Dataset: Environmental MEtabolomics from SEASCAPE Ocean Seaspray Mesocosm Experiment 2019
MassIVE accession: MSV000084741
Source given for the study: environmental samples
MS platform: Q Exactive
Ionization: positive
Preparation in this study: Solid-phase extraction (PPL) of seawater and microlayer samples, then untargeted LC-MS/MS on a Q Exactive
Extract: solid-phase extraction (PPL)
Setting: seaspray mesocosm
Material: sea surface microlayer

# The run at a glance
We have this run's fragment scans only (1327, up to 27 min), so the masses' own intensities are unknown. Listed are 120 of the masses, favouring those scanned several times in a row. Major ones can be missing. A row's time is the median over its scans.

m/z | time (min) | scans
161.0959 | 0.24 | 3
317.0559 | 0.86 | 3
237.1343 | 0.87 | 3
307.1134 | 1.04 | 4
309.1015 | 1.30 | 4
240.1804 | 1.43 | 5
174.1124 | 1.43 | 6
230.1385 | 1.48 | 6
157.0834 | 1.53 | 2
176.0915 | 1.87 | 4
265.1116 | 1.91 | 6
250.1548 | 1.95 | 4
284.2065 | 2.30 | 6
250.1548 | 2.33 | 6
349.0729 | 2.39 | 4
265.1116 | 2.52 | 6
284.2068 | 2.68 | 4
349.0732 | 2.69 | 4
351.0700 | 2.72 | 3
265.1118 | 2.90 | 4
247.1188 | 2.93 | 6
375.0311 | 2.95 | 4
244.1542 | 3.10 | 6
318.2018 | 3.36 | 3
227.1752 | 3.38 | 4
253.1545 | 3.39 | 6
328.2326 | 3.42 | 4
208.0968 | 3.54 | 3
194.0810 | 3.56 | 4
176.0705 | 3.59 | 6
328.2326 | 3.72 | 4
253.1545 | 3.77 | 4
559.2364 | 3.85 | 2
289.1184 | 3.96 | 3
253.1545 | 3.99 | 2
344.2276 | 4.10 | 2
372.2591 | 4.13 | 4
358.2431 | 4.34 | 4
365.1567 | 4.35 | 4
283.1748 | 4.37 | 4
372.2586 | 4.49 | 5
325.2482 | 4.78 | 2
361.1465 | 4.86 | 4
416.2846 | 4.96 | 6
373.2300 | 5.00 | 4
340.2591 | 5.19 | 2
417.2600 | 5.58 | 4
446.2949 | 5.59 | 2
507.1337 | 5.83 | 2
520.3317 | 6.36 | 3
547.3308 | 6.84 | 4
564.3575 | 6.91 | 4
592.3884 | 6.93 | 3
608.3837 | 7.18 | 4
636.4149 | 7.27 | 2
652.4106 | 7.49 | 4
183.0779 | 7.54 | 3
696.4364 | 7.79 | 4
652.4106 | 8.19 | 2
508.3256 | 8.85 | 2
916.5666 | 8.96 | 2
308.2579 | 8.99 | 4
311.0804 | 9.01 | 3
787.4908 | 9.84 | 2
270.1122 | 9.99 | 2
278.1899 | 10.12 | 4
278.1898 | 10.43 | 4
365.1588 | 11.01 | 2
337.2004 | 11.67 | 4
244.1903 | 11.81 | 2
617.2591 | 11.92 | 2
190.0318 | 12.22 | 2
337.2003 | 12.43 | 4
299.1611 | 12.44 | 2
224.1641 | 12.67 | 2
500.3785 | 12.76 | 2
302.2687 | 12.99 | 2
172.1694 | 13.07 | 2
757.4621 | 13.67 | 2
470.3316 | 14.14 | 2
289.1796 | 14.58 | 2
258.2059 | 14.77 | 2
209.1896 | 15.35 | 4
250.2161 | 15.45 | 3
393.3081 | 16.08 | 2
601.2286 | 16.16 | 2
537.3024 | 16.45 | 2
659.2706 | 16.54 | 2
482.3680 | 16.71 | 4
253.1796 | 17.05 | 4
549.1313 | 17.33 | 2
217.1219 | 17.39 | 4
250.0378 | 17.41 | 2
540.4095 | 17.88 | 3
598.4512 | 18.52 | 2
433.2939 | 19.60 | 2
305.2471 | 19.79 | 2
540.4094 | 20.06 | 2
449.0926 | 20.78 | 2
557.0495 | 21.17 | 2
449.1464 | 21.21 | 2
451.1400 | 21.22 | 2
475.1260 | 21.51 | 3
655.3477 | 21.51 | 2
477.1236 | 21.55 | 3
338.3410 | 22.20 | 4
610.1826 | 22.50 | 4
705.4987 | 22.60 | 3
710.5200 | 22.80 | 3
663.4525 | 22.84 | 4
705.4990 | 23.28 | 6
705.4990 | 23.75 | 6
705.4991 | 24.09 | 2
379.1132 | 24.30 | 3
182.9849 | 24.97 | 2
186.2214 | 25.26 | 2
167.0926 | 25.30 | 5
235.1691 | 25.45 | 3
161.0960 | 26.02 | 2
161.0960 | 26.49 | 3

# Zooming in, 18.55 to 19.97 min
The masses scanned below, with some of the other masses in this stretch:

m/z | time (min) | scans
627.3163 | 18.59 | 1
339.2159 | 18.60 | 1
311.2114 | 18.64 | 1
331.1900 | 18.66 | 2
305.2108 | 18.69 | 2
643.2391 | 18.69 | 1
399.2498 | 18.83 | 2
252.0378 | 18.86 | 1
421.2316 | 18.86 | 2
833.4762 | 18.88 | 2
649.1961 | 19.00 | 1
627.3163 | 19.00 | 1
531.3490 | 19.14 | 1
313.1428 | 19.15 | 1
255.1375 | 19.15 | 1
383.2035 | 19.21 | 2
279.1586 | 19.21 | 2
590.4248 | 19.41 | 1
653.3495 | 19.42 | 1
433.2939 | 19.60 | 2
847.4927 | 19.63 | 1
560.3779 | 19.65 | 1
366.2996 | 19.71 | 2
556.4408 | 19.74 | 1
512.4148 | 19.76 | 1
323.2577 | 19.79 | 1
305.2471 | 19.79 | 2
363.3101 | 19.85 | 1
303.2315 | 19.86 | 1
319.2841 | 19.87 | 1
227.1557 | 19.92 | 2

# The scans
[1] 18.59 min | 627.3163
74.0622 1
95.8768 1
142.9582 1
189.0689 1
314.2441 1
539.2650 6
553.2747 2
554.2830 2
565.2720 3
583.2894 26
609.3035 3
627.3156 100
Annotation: Tentatively COC(=O)CCC1=C(C)c2cc3[nH]c(cc4[nH]c(cc5nc(cc1n2)C(CCC(=O)OC)=C5C)c(C(C)O)c4C)c(C(C)O)c3C (C36H42N4O6, [M+H]+).
Peak assignments:
189.0689 C15H9+
539.2650 C32H35N4O4+ loss of C4H8O2
583.2894 C34H39N4O5+ loss of C2H4O
609.3035 C36H41N4O5+ loss of H2O
627.3156 C36H43N4O6+ precursor

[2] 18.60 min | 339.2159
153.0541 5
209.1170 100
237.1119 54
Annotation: Ion C19H31O5+, likely [M+H]+ of C19H30O5; structure open.
Peak assignments:
153.0541 C8H9O3+
209.1170 C12H17O3+
237.1119 C13H17O4+

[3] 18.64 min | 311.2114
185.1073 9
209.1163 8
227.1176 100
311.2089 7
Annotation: Tentative formulas, best first: C20H27N2O+, score 0.66. The first would be C20H26N2O as [M+H]+. Assuming C20H27N2O+: assigned ions: 227.1176 C14H15N2O+, 185.1073 C12H13N2+. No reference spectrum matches.

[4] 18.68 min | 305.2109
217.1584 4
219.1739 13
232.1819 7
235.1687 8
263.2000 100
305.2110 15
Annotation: Composition C19H29O3+; not identified further.
Peak assignments:
217.1584 C15H21O+ loss of C4H8O2
219.1739 C15H23O+ loss of C4H6O2
235.1687 C15H23O2+ loss of C4H6O
263.2000 C17H27O2+ loss of C2H2O
305.2110 C19H29O3+ precursor

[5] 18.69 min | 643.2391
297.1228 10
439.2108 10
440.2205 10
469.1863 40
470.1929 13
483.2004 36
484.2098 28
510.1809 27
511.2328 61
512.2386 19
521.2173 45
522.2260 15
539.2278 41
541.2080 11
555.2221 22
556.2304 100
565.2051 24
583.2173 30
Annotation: Ion C34H35N4O9+, likely [M+H]+ of C34H34N4O9; structure open.
Peak assignments:
297.1228 C17H17N2O3+
440.2205 C29H30NO3+
484.2098 C30H30NO5+
510.1809 C33H24N3O3+
522.2260 C33H32NO5+
555.2221 C31H31N4O6+ loss of C3H4O3
556.2304 C33H34NO7+ loss of CHN3O2
565.2051 C32H29N4O6+ loss of C2H6O3
583.2173 C32H31N4O7+ loss of C2H4O2

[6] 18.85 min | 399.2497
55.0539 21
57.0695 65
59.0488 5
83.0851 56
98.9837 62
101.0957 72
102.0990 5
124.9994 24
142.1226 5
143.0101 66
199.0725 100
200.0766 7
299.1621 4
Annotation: [M+H]+ of Tri(butoxyethyl)phosphate (C18H39O7P); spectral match. CCCCOCCOP(=O)(OCCOCCCC)OCCOCCCC.
Peak assignments:
55.0539 C4H7+
57.0695 C4H9+
59.0488 C3H7O+
83.0851 C6H11+
98.9837 H4O4P+
101.0957 C6H13O+
124.9994 C2H6O4P+
143.0101 C2H8O5P+
199.0725 C6H16O5P+
299.1621 C12H28O6P+

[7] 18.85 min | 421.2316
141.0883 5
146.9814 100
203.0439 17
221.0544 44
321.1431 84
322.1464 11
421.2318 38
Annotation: Comes out with scan 6, and together they fit one molecule, C18H39O7P, as [M+H]+ there and [M+Na]+ here. The ion is then C18H39NaO7P+.
Peak assignments:
141.0883 C6H14NaO2+
146.9814 C2H5NaO4P+
203.0439 C6H13NaO4P+
221.0544 C6H15NaO5P+
321.1431 C12H27NaO6P+
421.2318 C18H39NaO7P+ precursor
Candidates for C18H39O7P [M+Na]+, with the chance of each:
Tri(butoxyethyl)phosphate, CCCCOCCOP(=O)(OCCOCCCC)OCCOCCCC: 17%
not listed: 83%

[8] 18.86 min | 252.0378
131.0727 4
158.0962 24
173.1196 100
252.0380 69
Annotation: Ion C12H15BrN+, likely [M+H]+ of C12H14BrN; structure open.
Peak assignments:
158.0962 C11H12N+ loss of CH3Br
173.1196 C12H15N+•
252.0380 C12H15BrN+ precursor
Candidates for C12H14BrN [M+H]+, with the chance of each:
6-bromo-2,2,4-trimethyl-1H-quinoline, CC1=CC(C)(C)Nc2ccc(Br)cc21: 28%
7-bromo-2,2,4-trimethyl-1H-quinoline, CC1=CC(C)(C)Nc2cc(Br)ccc21: 10%
8-bromo-2,2,4-trimethyl-1H-quinoline, CC1=CC(C)(C)Nc2c(Br)cccc21: 6%
not listed: 56%

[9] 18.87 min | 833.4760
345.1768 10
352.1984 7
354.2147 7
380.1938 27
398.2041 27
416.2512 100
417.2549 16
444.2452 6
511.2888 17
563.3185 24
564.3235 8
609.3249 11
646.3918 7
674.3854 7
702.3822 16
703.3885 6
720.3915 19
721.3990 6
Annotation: Ion C43H66N6NaO9+, likely [M+Na]+ of C43H66N6O9; structure open.
Peak assignments:
354.2147 C19H29N3NaO2+
380.1938 C20H27N3NaO3+
398.2041 C20H29N3NaO4+
416.2512 C21H35N3NaO4+
674.3854 C36H53N5NaO6+
702.3822 C37H53N5NaO7+
720.3915 C37H55N5NaO8+
721.3990 C39H58N2NaO9+

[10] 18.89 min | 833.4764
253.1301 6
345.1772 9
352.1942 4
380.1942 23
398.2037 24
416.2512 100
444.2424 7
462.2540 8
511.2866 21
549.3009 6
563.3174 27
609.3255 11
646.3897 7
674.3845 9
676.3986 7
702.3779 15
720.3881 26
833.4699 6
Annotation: Ion C43H66N6NaO9+, likely [M+Na]+ of C43H66N6O9; structure open.
Peak assignments:
253.1301 C14H18N2NaO+
352.1942 C14H27N5NaO4+
380.1942 C20H27N3NaO3+
416.2512 C21H35N3NaO4+
646.3897 C34H57NNaO9+
833.4699 C43H66N6NaO9+ precursor

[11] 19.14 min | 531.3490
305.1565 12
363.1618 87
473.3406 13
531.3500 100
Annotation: Ion C26H52NaO9+, likely [M+Na]+ of C26H52O9; structure open. Likely class: Carboxylic acids and derivatives. This ion alone may not settle the call.
Peak assignments:
305.1565 C12H26NaO7+
363.1618 C14H28NaO9+
531.3500 C26H52NaO9+ precursor

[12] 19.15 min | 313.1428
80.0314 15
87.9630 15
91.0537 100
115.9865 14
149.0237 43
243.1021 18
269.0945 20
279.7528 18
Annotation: [M+H]+ of C19H20O4; a weak lead is Benzyl butyl phthalate, CCCCOC(=O)c1ccccc1C(=O)OCc1ccccc1 or something close to it.
Peak assignments:
91.0537 C7H7+
149.0237 C8H5O3+

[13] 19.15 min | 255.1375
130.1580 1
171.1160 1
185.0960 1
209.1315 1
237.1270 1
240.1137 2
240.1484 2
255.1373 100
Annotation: Composition C17H19O2+; not identified further.
Peak assignments:
171.1160 C13H15+ loss of C4H4O2
185.0960 C13H13O+ loss of C4H6O
209.1315 C16H17+ loss of CH2O2
237.1270 C17H17O+ loss of H2O
240.1137 C16H16O2+•
255.1373 C17H19O2+ precursor

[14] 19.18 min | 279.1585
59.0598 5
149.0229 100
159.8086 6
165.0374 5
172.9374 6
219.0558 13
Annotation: Ion C16H23O4+, likely [M+H]+ of C16H22O4; structure open. Likely class: Benzene and substituted derivatives.
Peak assignments:
149.0229 C8H5O3+

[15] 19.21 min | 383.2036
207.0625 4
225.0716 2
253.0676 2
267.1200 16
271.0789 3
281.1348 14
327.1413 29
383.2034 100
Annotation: [M+Na]+ of C18H32O7, probably Tributyl citrate, CCCCOC(=O)CC(O)(CC(=O)OCCCC)C(=O)OCCCC. Likely class: Carboxylic acids and derivatives.
Peak assignments:
207.0625 C9H12NaO4+
253.0676 C10H14NaO6+
267.1200 C12H20NaO5+
271.0789 C10H16NaO7+
281.1348 C13H22NaO5+
327.1413 C14H24NaO7+ loss of C4H8
383.2034 C18H32NaO7+ precursor
Candidates for C18H32O7 [M+Na]+, with the chance of each:
Tributyl citrate, CCCCOC(=O)CC(O)(CC(=O)OCCCC)C(=O)OCCCC: 88%
tris(2-methylpropyl) 2-hydroxypropane-1,2,3-tricarboxylate, CC(C)COC(=O)CC(O)(CC(=O)OCC(C)C)C(=O)OCC(C)C: 6%
not listed: 6%

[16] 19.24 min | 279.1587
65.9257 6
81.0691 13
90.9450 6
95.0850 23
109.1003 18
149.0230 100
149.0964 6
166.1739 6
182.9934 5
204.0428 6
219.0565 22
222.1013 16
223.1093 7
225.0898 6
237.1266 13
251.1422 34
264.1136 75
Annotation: Ion C16H23O4+, likely [M+H]+ of C16H22O4; structure open.

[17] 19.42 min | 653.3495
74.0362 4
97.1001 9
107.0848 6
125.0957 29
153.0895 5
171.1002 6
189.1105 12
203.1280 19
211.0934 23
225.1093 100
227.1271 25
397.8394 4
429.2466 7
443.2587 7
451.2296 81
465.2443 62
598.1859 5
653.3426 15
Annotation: Ion C32H54NaO12+, likely [M+Na]+ of C32H54O12; structure open.
Peak assignments:
97.1001 C7H13+
107.0848 C8H11+
125.0957 C8H13O+
171.1002 C9H15O3+
203.1280 C10H19O4+
211.0934 C9H16NaO4+
225.1093 C10H18NaO4+
227.1271 C12H19O4+
429.2466 C22H37O8+
443.2587 C21H40NaO8+
451.2296 C22H36NaO8+
465.2443 C23H38NaO8+
653.3426 C32H54NaO12+ precursor

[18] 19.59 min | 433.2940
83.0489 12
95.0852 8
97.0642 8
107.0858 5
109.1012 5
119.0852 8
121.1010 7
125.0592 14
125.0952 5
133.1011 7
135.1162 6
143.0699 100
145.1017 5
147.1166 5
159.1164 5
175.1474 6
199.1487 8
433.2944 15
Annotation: Composition C26H41O5+; not identified further.
Peak assignments:
83.0489 C5H7O+
95.0852 C7H11+
97.0642 C6H9O+
107.0858 C8H11+
109.1012 C8H13+
119.0852 C9H11+
121.1010 C9H13+
125.0592 C7H9O2+
125.0952 C8H13O+
133.1011 C10H13+
135.1162 C10H15+
143.0699 C7H11O3+
145.1017 C11H13+
147.1166 C11H15+
159.1164 C12H15+
175.1474 C13H19+
433.2944 C26H41O5+ precursor

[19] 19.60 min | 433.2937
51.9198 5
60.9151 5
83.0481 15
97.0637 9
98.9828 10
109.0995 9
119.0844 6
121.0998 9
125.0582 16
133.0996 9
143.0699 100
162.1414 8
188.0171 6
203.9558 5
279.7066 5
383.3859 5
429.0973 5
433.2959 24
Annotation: Ion formula probably C26H41O5+.
Peak assignments:
83.0481 C5H7O+
97.0637 C6H9O+
119.0844 C9H11+
143.0699 C7H11O3+
433.2959 C26H41O5+ precursor
Candidates for C26H40O5 [M+H]+, with the chance of each:
CC(C)OC(=O)CCC(=O)OC1CCC2C3CC=C4CC(O)CCC4(C)C3CCC12C: 5%
C=C(C)C(=O)OC1COC(c2ccc(OCCCCCCCCCCCC)cc2)OC1: 5%
not listed: 90%

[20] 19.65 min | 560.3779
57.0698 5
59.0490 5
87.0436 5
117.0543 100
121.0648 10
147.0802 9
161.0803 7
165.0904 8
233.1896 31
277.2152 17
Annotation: Ion C29H54NO9+, likely [M+NH4]+ of C29H50O9; structure open.
Peak assignments:
57.0698 C4H9+
59.0490 C3H7O+
87.0436 C4H7O2+
117.0543 C5H9O3+
121.0648 C8H9O+
147.0802 C10H11O+
161.0803 C7H13O4+
165.0904 C10H13O2+
233.1896 C16H25O+
277.2152 C18H29O2+
Candidates for C29H50O9 [M+NH4]+, with the chance of each:
COC(=O)COCCOCCOCCOCCOCCOCCOc1ccc(C(C)(C)CC(C)(C)C)cc1 (in silico): 22%
CCCCCCCCc1ccc(OCCOCCOCCOCCOCCOCCOCC(=O)OC)cc1: 4%
not listed: 74%

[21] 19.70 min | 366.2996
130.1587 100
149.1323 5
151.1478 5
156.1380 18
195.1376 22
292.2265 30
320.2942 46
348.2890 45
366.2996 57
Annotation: Ion C22H40NO3+, likely [M+H]+ of C22H39NO3; structure open.
Peak assignments:
130.1587 C8H20N+
149.1323 C11H17+
151.1478 C11H19+
156.1380 C9H18NO+
195.1376 C12H19O2+
292.2265 C18H30NO2+ loss of C4H10O
320.2942 C21H38NO+ loss of CH2O2
348.2890 C22H38NO2+ loss of H2O
366.2996 C22H40NO3+ precursor

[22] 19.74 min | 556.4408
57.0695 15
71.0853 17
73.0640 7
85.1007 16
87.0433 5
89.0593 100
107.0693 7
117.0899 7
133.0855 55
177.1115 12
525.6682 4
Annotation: [M+NH4]+ of C28H58O9; a weak lead is Octaethylene glycol monododecyl ether, CCCCCCCCCCCCOCCOCCOCCOCCOCCOCCOCCOCCO or something close to it. Likely class: Organooxygen compounds.
Peak assignments:
57.0695 C4H9+
71.0853 C5H11+
73.0640 C4H9O+
85.1007 C6H13+
87.0433 C4H7O2+
89.0593 C4H9O2+
107.0693 C4H11O3+
117.0899 C6H13O2+
133.0855 C6H13O3+
177.1115 C8H17O4+

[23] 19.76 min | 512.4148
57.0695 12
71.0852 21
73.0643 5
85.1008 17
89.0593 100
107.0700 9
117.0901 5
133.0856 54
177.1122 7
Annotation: Ion C26H58NO8+, likely [M+NH4]+ of C26H54O8; structure open. Likely class: Organooxygen compounds.
Peak assignments:
57.0695 C4H9+
71.0852 C5H11+
73.0643 C4H9O+
85.1008 C6H13+
89.0593 C4H9O2+
107.0700 C4H11O3+
117.0901 C6H13O2+
133.0856 C6H13O3+
177.1122 C8H17O4+
Candidates for C26H54O8 [M+NH4]+, with the chance of each:
Dodecylheptaglycol, CCCCCCCCCCCCOCCOCCOCCOCCOCCOCCOCCO: 53%
not listed: 47%

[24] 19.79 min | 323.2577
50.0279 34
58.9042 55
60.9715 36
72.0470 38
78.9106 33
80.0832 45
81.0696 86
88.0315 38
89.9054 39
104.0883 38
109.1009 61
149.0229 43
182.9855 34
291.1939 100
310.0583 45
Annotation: Composition C20H35O3+; not identified further. A better scan would help confirm this.

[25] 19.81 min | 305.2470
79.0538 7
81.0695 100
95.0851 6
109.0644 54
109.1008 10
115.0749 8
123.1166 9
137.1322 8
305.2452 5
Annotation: Composition C20H33O2+; not identified further.
Peak assignments:
79.0538 C6H7+
81.0695 C6H9+
95.0851 C7H11+
109.0644 C7H9O+
109.1008 C8H13+
115.0749 C6H11O2+
123.1166 C9H15+
137.1322 C10H17+
305.2452 C20H33O2+ precursor

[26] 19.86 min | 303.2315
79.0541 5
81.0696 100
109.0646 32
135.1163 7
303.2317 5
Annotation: Composition C20H31O2+; not identified further.
Peak assignments:
79.0541 C6H7+
81.0696 C6H9+
109.0646 C7H9O+
135.1163 C10H15+
303.2317 C20H31O2+ precursor

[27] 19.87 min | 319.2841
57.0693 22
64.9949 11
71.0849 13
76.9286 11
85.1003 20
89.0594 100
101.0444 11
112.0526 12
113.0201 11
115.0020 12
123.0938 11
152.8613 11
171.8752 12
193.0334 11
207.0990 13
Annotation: [M+H]+ of C18H38O4; a weak lead is Triethylene Glycol Monododecyl Ether, CCCCCCCCCCCCOCCOCCOCCO or something close to it.
Peak assignments:
57.0693 C4H9+
71.0849 C5H11+
85.1003 C6H13+
Candidates for C18H38O4 [M+H]+, with the chance of each:
Triethylene Glycol Monododecyl Ether, CCCCCCCCCCCCOCCOCCOCCO: 25%
not listed: 75%

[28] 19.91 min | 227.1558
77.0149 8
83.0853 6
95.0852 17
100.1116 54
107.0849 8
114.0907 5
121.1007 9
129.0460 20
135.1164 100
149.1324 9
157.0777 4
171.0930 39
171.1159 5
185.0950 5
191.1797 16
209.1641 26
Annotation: Ion formula probably C14H24Cl+.
Peak assignments:
77.0149 C3H6Cl+
83.0853 C6H11+
95.0852 C7H11+
107.0849 C8H11+
121.1007 C9H13+
129.0460 C7H10Cl+ loss of C7H14
135.1164 C10H15+ loss of C4H9Cl
149.1324 C11H17+ loss of C3H7Cl
157.0777 C9H14Cl+ loss of C5H10
171.0930 C10H16Cl+ loss of C4H8
191.1797 C14H23+ loss of HCl

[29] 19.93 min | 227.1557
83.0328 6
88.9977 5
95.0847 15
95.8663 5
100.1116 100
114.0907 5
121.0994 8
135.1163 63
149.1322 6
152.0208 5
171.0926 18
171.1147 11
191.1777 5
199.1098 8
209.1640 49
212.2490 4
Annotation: Losses from the precursor: C4H8 to 171.0926. By mass alone: 149.1322 C11H17+, 135.1163 C10H15+, 100.1116 C6H14N+, 95.0847 C7H11+. No formula scored well. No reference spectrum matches.

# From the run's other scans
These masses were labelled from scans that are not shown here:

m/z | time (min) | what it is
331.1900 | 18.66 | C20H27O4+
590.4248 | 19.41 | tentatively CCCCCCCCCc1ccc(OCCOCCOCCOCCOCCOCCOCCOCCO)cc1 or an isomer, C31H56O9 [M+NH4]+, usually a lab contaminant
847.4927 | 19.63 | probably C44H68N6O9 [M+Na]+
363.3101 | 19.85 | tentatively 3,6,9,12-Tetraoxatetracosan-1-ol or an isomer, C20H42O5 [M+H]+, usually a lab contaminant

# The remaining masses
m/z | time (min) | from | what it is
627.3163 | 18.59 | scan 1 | tentatively COC(=O)CCC1=C(C)c2cc3[nH]c(cc4[nH]c(cc5nc(cc1n2)C(CCC(=O)OC)=C5C)c(C(C)O)c4C)c(C(C)O)c3C, C36H42N4O6 [M+H]+
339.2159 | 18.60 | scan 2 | probably C19H30O5 [M+H]+
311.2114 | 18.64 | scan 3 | unlabelled
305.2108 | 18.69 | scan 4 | C19H29O3+
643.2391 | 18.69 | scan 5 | probably C34H34N4O9 [M+H]+
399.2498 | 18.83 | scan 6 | putatively Tri(butoxyethyl)phosphate, C18H39O7P [M+H]+, usually a lab contaminant
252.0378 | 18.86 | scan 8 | probably C12H14BrN [M+H]+
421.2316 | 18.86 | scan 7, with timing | probably [M+Na]+ of the molecule that gives 399.2498 (putatively Tri(butoxyethyl)phosphate), usually a lab contaminant
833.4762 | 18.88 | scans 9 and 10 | probably C43H66N6O9 [M+Na]+
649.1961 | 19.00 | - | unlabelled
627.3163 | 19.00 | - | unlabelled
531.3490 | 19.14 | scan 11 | probably C26H52O9 [M+Na]+
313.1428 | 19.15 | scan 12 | tentatively Benzyl butyl phthalate or an isomer, C19H20O4 [M+H]+, usually a lab contaminant
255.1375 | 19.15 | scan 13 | C17H19O2+
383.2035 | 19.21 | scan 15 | likely Tributyl citrate, C18H32O7 [M+Na]+, usually a lab contaminant
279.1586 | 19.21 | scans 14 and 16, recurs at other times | probably C16H22O4 [M+H]+ (perhaps background, or a peak's tail)
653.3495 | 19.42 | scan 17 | probably C32H54O12 [M+Na]+
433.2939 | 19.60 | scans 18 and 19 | C26H41O5+
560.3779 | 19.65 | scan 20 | probably C29H50O9 [M+NH4]+
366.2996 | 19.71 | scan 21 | probably C22H39NO3 [M+H]+
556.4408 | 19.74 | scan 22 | tentatively Octaethylene glycol monododecyl ether or an isomer, C28H58O9 [M+NH4]+, usually a lab contaminant
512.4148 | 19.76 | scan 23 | probably C26H54O8 [M+NH4]+
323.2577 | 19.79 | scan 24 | probably C20H35O3+
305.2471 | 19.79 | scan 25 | C20H33O2+
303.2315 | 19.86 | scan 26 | C20H31O2+
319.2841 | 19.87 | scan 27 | tentatively Triethylene Glycol Monododecyl Ether or an isomer, C18H38O4 [M+H]+, usually a lab contaminant
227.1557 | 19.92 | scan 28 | tentatively C14H24Cl+

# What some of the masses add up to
- At 18.83 min, 2 masses probably come from one molecule, putatively Tri(butoxyethyl)phosphate (C18H39O7P), usually a lab contaminant: 399.2498 [M+H]+ and 421.2316 [M+Na]+.